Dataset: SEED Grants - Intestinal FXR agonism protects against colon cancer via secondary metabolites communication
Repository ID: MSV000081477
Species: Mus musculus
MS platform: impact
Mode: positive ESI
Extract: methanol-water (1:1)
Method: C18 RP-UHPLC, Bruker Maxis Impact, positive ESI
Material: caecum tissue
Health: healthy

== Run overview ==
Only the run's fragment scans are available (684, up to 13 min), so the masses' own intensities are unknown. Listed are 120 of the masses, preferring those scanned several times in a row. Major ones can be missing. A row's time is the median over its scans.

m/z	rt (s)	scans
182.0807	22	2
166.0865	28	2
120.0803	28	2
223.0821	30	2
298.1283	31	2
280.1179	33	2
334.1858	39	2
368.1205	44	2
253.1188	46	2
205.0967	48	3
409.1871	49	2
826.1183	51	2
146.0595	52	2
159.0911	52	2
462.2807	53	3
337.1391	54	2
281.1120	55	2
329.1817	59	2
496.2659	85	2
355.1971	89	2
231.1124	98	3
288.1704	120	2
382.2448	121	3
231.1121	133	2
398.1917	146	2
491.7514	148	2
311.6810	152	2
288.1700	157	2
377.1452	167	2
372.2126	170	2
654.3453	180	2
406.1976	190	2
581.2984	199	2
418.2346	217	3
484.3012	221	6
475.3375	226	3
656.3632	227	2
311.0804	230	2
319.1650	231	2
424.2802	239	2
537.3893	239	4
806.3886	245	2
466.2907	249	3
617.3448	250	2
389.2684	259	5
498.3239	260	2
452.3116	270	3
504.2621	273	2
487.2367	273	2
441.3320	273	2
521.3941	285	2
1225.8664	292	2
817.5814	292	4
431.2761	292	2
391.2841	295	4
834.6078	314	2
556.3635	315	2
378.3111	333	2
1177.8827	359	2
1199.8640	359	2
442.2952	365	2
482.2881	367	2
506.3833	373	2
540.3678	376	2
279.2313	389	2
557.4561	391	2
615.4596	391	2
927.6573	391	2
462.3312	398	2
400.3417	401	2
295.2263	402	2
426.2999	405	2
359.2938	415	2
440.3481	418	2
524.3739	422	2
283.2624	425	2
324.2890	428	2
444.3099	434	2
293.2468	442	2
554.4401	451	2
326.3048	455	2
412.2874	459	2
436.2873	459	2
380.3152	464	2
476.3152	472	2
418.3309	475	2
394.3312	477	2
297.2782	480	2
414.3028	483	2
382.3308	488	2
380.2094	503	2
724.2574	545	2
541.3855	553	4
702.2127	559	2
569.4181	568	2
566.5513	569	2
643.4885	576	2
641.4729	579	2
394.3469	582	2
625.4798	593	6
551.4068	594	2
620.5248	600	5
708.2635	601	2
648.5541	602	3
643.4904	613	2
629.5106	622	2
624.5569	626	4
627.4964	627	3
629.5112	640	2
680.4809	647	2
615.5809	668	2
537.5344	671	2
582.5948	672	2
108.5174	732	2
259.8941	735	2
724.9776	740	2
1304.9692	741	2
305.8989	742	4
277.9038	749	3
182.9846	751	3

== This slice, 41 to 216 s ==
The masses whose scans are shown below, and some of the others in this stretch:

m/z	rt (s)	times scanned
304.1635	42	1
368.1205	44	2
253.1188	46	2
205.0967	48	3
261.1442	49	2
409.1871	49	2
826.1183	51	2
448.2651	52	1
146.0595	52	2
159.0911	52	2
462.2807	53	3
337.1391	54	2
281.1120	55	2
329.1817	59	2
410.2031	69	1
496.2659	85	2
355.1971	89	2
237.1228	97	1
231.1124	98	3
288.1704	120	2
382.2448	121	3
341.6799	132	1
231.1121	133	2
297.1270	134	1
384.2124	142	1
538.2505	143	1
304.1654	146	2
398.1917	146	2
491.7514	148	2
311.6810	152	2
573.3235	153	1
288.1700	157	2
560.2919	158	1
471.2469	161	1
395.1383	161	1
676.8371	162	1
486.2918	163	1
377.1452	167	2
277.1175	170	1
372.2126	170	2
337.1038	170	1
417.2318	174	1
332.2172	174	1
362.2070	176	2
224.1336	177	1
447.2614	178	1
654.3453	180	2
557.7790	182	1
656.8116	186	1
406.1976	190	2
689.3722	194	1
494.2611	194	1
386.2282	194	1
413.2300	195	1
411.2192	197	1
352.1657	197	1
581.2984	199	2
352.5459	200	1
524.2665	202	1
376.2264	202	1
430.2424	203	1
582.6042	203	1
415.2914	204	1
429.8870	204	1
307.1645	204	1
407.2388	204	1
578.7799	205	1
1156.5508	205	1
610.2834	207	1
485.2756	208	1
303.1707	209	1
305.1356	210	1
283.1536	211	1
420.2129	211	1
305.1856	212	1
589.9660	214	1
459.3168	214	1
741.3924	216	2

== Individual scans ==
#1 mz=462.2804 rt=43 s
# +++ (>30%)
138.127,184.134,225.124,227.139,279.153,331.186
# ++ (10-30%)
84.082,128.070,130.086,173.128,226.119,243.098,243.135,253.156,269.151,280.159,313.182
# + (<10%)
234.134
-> Low-mass fragments fit 138.127 C9H16N+, 130.086 C6H12NO2+, 128.070 C6H10NO2+. No formula scored well. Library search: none.

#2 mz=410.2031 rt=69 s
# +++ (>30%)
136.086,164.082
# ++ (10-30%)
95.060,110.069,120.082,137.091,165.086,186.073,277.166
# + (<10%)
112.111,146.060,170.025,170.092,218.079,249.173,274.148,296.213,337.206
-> Low-mass fragments fit 136.086 C7H10N3+, 95.060 C5H7N2+. No formula scored well. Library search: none.

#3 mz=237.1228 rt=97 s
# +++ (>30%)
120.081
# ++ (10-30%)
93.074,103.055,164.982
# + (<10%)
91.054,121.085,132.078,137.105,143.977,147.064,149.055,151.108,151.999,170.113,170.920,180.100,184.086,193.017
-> C12H17N2O3+; most likely C12H16N2O3 as [M+H]+. No structure assigned. Confidence 0.98. Likely class: Carboxylic acids and derivatives.
Peaks:
91.054 C7H7+
120.081 C8H10N+
180.100 C10H14NO2+

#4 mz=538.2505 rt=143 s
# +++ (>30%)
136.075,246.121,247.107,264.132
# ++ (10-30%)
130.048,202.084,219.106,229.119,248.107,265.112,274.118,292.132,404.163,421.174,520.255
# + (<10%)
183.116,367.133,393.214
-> Low-mass fragments fit 136.075 C8H10NO+. No formula scored well. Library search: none.

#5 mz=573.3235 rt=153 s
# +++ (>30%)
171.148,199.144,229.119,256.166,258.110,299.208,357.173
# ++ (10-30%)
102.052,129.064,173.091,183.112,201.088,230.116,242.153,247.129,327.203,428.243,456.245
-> C25H45N6O9+; most likely C25H44N6O9 as [M+H]+. No structure assigned. Confidence 0.95. Likely class: Carboxylic acids and derivatives.
Peaks:
171.148 C9H19N2O+
173.091 C7H13N2O3+
183.112 C9H15N2O2+
199.144 C10H19N2O2+
201.088 C9H9N6+
229.119 C11H13N6+
230.116 C14H16NO2+
242.153 C16H20NO+
247.129 C11H15N6O+
256.166 C12H22N3O3+
299.208 C14H27N4O3+
327.203 C17H29NO5+•
357.173 C10H25N6O8+
Ranked candidates for C25H44N6O9 [M+H]+:
CC(NC(=O)CNC(=O)C(NC(=O)C(N)C(C)C)C(C)C)C(=O)NC(CCC(=O)O)C(=O)NC(C(=O)O)C(C)C (in silico) 11%
something else 89%

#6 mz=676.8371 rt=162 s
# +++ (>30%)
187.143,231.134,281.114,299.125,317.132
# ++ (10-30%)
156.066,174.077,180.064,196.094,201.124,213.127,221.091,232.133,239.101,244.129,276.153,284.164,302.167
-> No formula scored well. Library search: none.

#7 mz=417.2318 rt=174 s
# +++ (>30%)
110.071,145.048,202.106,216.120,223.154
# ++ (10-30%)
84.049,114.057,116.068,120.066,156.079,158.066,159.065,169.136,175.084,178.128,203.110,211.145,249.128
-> Low-mass fragments fit 159.065 C7H11O4+, 110.071 C5H8N3+. No formula scored well. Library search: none.

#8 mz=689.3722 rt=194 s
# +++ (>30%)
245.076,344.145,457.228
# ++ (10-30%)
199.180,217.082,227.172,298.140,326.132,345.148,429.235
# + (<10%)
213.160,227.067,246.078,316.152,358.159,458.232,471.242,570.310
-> C30H53N6O12+; most likely C30H52N6O12 as [M+H]+. No structure assigned. Confidence 0.94.
Peaks:
199.180 C11H23N2O+
217.082 C9H9N6O+
227.067 C10H7N6O+
245.076 C9H13N2O6+
344.145 C14H22N3O7+
429.235 C21H35NO8+•
457.228 C20H33N4O8+
570.310 C26H44N5O9+

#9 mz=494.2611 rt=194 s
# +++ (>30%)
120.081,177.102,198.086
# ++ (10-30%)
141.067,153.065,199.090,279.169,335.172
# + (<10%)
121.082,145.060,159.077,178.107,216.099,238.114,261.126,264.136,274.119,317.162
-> C23H36N5O7+; most likely C23H35N5O7 as [M+H]+. No structure assigned. Confidence 0.88. Likely class: Polypeptides. This scan alone may not settle the call.
Peaks:
145.060 C5H9N2O3+
153.065 C7H9N2O2+
177.102 C10H13N2O+
198.086 C8H12N3O3+
238.114 C6H16N5O5+
261.126 C19H17O+
279.169 C15H23N2O3+
335.172 C18H25NO5+•

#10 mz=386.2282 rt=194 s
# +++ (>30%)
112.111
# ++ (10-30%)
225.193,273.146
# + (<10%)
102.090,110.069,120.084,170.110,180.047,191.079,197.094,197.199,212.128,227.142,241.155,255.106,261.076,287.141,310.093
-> Ion formula probably C18H32N3O6+. This scan alone may not settle the call. Confidence 0.72.
Peaks:
112.111 C7H14N+
212.128 C11H18NO3+
227.142 C16H19O+
273.146 C15H19N3O2+•

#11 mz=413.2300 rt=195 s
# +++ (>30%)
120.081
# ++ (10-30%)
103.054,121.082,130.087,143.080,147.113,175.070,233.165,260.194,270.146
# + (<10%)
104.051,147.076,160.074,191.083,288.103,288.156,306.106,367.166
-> Low-mass fragments fit 147.076 C5H11N2O3+, 103.054 C8H7+. No formula scored well. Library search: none.

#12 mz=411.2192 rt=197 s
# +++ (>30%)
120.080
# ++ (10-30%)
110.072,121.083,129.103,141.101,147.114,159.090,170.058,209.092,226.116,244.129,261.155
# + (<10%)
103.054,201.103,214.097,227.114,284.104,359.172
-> Ion formula probably C23H28FN4O2+. This scan alone may not settle the call. Confidence 0.82.
Peaks:
120.080 C8H10N+
129.103 C6H13N2O+
159.090 C10H11N2+
170.058 C9H6N4+•
201.103 C9H14FN2O2+
Ranked candidates for C23H24FN3O2 [M+NH4]+:
Pirenperone, Cc1nc2ccccn2c(=O)c1CCN1CCC(C(=O)c2ccc(F)cc2)CC1 14%
something else 86%

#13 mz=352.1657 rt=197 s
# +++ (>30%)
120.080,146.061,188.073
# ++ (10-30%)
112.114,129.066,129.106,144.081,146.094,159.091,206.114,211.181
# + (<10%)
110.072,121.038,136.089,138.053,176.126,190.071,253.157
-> C20H22N3O3+; most likely C20H21N3O3 as [M+H]+. No structure assigned.

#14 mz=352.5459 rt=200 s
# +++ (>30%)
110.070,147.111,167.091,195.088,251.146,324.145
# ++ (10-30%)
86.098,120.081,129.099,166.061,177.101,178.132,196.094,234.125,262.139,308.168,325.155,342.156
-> Low-mass fragments fit 110.070 C5H8N3+. No formula scored well. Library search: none.

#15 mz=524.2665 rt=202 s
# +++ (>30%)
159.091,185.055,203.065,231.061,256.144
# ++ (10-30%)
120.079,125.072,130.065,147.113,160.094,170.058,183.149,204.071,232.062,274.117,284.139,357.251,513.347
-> Low-mass fragments fit 159.091 C10H11N2+, 130.065 C9H8N+. No formula scored well. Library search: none.

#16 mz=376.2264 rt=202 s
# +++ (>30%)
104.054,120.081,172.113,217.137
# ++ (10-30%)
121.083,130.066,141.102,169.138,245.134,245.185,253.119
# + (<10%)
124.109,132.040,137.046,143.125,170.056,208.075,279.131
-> Ion formula probably C17H34N3O4S+. This scan alone may not settle the call.

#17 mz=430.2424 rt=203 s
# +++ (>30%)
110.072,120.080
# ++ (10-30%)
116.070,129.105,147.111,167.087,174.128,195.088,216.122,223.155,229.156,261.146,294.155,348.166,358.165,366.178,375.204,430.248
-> Ion formula probably C21H36NO8+. This scan alone may not settle the call. Confidence 0.75.
Peaks:
116.070 C5H10NO2+
120.080 C8H10N+
174.128 C12H16N+
195.088 C10H13NO3+•
216.122 C10H18NO4+
223.155 C13H21NO2+•
294.155 C12H24NO7+
375.204 C21H29NO5+•

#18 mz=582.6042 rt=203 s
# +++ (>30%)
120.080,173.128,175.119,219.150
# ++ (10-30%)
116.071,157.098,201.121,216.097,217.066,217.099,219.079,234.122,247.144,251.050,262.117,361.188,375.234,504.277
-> Low-mass fragments fit 173.128 C8H17N2O2+, 120.080 C8H10N+. No formula scored well. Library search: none.

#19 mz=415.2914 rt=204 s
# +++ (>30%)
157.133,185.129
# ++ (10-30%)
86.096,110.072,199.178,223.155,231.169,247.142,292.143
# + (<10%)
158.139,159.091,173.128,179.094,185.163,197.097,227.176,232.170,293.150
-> C20H39N4O5+; most likely C20H38N4O5 as [M+H]+. No structure assigned. This scan alone may not settle the call. Confidence 0.73.
Peaks:
86.096 C5H12N+
157.133 C8H17N2O+
159.091 C10H11N2+
173.128 C8H17N2O2+
223.155 C11H19N4O+
231.169 C11H23N2O3+

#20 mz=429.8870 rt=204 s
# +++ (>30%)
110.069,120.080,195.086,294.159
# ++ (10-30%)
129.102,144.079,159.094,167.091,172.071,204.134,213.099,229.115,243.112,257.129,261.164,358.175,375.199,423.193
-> Low-mass fragments fit 129.102 C6H13N2O+. No formula scored well. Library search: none.

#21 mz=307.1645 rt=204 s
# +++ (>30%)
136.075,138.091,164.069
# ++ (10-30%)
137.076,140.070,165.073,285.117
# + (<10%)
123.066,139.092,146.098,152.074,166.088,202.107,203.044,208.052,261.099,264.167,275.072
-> Ion formula probably C16H23N2O4+. Confidence 0.79.
Peaks:
136.075 C8H10NO+
138.091 C8H12NO+
140.070 C7H10NO2+
202.107 C9H16NO4+

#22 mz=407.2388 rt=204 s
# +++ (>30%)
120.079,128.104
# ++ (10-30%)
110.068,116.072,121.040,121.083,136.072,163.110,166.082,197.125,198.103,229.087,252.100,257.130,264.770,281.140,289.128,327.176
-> Ion formula probably C18H35N2O8+. This scan alone may not settle the call.

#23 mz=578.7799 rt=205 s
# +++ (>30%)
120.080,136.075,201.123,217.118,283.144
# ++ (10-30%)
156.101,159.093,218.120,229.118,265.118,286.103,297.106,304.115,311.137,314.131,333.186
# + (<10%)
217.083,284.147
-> Low-mass fragments fit 156.101 C8H14NO2+, 136.075 C8H10NO+, 120.080 C8H10N+. No formula scored well. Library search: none.

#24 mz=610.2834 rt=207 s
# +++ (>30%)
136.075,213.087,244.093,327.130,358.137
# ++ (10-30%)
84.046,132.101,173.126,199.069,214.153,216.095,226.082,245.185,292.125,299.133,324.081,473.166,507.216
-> Low-mass fragments fit 132.101 C6H14NO2+. No formula scored well. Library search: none.

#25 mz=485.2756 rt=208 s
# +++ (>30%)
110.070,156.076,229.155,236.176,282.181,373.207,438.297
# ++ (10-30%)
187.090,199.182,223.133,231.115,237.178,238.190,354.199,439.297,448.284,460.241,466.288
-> Low-mass fragments fit 156.076 C6H10N3O2+, 110.070 C5H8N3+. No formula scored well. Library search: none.

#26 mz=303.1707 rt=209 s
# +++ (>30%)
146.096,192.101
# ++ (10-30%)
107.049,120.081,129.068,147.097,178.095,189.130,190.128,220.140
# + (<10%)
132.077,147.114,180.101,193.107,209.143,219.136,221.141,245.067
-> C17H23N2O3+; most likely C17H22N2O3 as [M+H]+. No structure assigned. This scan alone may not settle the call. Confidence 0.74.
Peaks:
107.049 C7H7O+
120.081 C8H10N+
146.096 C10H12N+
180.101 C10H14NO2+
192.101 C11H14NO2+
219.136 C14H19O2+

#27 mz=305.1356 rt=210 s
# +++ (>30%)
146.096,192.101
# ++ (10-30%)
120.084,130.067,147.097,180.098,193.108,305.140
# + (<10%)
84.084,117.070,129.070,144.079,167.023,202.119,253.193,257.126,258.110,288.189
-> The ion is C15H22NaO5+. Another ion of the same compound would help confirm this. Some main peaks are unassigned, so the spectrum may be mixed.

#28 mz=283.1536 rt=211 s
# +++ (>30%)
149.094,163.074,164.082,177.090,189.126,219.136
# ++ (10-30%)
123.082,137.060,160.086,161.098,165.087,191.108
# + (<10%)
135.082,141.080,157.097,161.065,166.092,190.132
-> The ion is C15H23O5+.

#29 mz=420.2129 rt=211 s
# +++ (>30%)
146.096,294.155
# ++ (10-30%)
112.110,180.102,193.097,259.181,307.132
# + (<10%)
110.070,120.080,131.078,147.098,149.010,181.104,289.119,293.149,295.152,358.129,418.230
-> Ion formula probably C21H30N3O6+. Confidence 0.59.
Peaks:
120.080 C8H10N+
146.096 C10H12N+
180.102 C10H14NO2+
193.097 C10H13N2O2+
293.149 C15H21N2O4+
295.152 C16H23O5+
307.132 C20H19O3+

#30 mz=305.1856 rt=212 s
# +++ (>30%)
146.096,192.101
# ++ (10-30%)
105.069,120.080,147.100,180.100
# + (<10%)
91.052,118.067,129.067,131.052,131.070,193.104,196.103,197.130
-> C17H25N2O3+; most likely C17H24N2O3 as [M+H]+. No structure assigned. This scan alone may not settle the call. Confidence 0.75.
Peaks:
105.069 C8H9+
120.080 C8H10N+
131.070 C6H11O3+
146.096 C10H12N+
192.101 C11H14NO2+

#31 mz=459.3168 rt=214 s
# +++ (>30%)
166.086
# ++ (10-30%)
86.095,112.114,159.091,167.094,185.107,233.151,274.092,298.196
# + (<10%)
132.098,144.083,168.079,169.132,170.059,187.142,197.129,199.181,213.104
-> C22H43N4O6+; most likely C22H42N4O6 as [M+H]+. No structure assigned. Confidence 0.92. Likely class: Polypeptides. This scan alone may not settle the call.
Peaks:
86.095 C5H12N+
159.091 C10H11N2+
166.086 C9H12NO2+
167.094 C9H13NO2+•
169.132 C9H17N2O+
170.059 C11H8NO+
185.107 C12H13N2+
233.151 C13H19N3O+•
298.196 C11H28N3O6+

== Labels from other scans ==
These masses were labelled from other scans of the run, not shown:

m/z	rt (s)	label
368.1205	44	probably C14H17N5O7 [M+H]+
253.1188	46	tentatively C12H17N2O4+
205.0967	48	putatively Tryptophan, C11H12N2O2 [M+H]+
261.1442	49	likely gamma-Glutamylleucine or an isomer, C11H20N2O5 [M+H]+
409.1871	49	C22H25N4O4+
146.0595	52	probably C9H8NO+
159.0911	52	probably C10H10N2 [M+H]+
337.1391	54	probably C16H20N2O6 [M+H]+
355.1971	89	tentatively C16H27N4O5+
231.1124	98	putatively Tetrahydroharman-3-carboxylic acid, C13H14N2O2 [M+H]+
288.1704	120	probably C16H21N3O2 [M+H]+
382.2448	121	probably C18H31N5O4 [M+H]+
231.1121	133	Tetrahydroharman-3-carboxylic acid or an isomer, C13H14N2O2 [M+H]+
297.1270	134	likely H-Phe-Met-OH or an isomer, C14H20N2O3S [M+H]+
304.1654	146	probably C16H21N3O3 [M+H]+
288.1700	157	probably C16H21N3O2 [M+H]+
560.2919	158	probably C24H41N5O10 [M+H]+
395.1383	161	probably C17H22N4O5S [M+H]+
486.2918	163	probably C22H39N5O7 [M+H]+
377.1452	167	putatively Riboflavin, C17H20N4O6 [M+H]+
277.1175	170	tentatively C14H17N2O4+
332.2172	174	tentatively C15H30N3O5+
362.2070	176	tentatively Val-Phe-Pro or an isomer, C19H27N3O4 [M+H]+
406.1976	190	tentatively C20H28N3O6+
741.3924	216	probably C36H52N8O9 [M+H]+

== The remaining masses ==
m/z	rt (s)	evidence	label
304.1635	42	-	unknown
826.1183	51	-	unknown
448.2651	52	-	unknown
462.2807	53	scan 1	unknown
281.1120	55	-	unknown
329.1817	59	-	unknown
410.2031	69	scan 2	unknown
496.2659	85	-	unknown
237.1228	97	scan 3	probably C12H16N2O3 [M+H]+
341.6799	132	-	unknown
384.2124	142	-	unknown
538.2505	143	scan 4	unknown
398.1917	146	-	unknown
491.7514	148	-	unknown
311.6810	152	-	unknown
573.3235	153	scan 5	probably C25H44N6O9 [M+H]+
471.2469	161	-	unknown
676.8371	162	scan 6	unknown
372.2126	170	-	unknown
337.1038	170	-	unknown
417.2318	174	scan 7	unknown
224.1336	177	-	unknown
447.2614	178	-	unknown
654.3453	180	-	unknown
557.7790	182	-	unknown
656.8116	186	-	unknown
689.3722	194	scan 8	probably C30H52N6O12 [M+H]+
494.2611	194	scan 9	probably C23H35N5O7 [M+H]+
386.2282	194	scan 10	tentatively C18H32N3O6+
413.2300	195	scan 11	unknown
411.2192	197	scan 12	tentatively C23H28FN4O2+
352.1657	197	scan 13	probably C20H21N3O3 [M+H]+
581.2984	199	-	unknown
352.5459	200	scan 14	unknown
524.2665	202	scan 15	unknown
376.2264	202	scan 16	tentatively C17H34N3O4S+
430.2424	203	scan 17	tentatively C21H36NO8+
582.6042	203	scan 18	unknown
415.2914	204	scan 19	probably C20H38N4O5 [M+H]+
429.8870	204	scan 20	unknown
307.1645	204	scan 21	tentatively C16H23N2O4+
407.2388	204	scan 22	tentatively C18H35N2O8+
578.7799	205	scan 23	unknown
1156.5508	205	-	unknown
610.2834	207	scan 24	unknown
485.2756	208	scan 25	unknown
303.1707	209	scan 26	probably C17H22N2O3 [M+H]+
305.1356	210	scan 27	probably C15H22NaO5+ (the spectrum may be mixed)
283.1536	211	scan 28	probably C15H23O5+
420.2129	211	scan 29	tentatively C21H30N3O6+
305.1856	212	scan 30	probably C17H24N2O3 [M+H]+
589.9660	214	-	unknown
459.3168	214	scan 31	probably C22H42N4O6 [M+H]+